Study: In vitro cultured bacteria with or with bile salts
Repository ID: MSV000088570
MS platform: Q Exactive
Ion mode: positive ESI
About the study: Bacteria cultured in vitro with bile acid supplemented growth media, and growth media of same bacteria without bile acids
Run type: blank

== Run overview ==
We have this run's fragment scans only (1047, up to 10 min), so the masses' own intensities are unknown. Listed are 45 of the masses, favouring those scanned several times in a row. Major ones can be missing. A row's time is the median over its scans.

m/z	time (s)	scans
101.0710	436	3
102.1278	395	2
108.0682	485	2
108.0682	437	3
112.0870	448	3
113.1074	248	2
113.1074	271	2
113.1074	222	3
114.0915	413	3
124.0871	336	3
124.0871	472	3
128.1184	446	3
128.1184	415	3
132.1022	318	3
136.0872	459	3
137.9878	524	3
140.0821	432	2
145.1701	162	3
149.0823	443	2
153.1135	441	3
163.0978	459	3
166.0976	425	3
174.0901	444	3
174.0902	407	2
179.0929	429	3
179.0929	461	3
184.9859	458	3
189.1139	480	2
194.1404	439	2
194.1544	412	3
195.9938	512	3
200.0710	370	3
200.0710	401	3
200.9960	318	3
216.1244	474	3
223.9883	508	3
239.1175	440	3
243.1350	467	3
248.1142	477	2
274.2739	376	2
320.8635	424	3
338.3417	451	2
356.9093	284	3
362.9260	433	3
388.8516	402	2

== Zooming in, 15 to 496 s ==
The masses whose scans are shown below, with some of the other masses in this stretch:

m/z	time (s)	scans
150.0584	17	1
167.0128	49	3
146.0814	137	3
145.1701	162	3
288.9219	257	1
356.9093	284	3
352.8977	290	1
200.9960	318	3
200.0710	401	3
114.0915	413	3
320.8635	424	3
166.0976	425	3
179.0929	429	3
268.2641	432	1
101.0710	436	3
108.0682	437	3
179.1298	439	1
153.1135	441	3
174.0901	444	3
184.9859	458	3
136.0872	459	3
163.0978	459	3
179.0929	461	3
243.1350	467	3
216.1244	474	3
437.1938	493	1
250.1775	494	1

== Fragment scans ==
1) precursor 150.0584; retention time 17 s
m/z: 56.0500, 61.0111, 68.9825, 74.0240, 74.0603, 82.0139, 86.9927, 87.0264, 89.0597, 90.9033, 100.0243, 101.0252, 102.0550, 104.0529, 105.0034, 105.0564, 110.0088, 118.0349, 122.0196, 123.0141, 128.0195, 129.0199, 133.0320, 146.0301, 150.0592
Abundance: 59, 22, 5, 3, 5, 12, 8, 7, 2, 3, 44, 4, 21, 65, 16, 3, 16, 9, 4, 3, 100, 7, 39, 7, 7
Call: Ion formula C5H12NO2S+; adduct and structure open. (p = 1.00)

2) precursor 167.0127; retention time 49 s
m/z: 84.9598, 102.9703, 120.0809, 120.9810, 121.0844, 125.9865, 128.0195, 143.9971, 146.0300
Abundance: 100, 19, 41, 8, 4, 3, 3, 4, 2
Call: Probably not a sample metabolite as such: calcium adduct ion, CaC5H7N2O2+. (p = 0.86)

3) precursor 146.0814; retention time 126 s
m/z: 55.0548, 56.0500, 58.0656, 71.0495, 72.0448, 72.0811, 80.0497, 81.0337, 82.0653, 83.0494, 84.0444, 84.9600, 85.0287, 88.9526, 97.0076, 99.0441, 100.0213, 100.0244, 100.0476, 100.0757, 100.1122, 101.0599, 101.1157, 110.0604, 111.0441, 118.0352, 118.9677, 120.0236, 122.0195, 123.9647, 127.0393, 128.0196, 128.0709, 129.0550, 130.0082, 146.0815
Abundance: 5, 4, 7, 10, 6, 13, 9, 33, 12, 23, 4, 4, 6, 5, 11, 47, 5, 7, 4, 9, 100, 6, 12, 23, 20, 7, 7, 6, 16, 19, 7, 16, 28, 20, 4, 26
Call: Likely formula C6H11NO3 ([M+H]+, ion C6H12NO3+). (p = 0.80)

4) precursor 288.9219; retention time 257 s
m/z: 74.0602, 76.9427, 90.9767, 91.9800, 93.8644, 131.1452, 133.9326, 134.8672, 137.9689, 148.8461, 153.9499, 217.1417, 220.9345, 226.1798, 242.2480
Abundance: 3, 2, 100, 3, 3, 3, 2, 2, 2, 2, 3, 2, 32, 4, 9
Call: Reads as inorganic or metal-containing ion. (p = 0.80)

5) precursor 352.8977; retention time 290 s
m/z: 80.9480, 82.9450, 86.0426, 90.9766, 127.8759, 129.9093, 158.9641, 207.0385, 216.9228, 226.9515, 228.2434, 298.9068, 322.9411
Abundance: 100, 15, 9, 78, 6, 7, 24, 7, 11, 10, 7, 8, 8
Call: Reads as inorganic or metal-containing ion. (p = 0.80)

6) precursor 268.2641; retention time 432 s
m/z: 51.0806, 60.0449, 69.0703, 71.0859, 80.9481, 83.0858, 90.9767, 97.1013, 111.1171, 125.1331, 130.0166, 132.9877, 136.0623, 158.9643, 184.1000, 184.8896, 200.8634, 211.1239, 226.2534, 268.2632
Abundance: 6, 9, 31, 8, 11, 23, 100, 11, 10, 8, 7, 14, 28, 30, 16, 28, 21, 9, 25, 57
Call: Assigned ions: 226.2534 C15H32N+, 97.1013 C7H13+, 83.0858 C6H11+, 69.0703 C5H9+. Ion formula probably C17H34NO+. Much of the strong signal is not assigned to this ion.

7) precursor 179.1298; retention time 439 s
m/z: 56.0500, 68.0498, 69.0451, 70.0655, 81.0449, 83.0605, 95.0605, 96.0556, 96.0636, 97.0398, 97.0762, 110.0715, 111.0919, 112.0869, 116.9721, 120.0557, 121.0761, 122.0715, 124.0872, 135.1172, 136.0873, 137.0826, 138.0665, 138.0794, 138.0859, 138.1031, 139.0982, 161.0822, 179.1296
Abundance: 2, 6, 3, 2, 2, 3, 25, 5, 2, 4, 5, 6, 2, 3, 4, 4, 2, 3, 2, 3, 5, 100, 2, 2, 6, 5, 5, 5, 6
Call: Likely formula C9H14N4 ([M+H]+, ion C9H15N4+). (p = 0.71)

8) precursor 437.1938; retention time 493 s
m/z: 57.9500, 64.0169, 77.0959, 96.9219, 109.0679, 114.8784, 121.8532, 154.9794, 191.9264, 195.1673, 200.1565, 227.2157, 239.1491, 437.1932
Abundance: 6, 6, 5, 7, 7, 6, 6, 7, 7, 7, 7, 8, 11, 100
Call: Ion formula probably C24H30NaO6+.

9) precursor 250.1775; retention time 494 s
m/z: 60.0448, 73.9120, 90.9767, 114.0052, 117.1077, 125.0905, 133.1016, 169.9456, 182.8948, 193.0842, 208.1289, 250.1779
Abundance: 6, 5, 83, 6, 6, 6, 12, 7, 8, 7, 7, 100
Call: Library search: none. No formula scored well. Fragments with one fitting formula: 60.0448 C2H6NO+.

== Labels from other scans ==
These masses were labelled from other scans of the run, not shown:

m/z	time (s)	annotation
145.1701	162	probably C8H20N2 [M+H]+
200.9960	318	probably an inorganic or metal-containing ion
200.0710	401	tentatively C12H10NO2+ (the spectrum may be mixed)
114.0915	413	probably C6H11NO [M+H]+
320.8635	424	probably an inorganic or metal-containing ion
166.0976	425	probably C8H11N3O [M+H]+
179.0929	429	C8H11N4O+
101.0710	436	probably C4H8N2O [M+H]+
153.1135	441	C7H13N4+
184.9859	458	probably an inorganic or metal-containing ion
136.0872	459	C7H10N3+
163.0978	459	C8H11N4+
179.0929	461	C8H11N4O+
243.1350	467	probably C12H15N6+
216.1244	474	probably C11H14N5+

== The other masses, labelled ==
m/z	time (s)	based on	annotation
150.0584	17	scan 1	C5H12NO2S+
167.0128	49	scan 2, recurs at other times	probably a calcium adduct ion (perhaps background, or a peak's tail)
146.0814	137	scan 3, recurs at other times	probably C6H11NO3 [M+H]+ (perhaps background, or a peak's tail)
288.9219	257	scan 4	probably an inorganic or metal-containing ion
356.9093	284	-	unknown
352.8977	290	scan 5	probably an inorganic or metal-containing ion
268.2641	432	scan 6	tentatively C17H34NO+ (the spectrum may be mixed)
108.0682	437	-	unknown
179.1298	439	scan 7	probably C9H14N4 [M+H]+
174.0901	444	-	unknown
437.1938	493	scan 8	tentatively C24H30NaO6+
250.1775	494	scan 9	unknown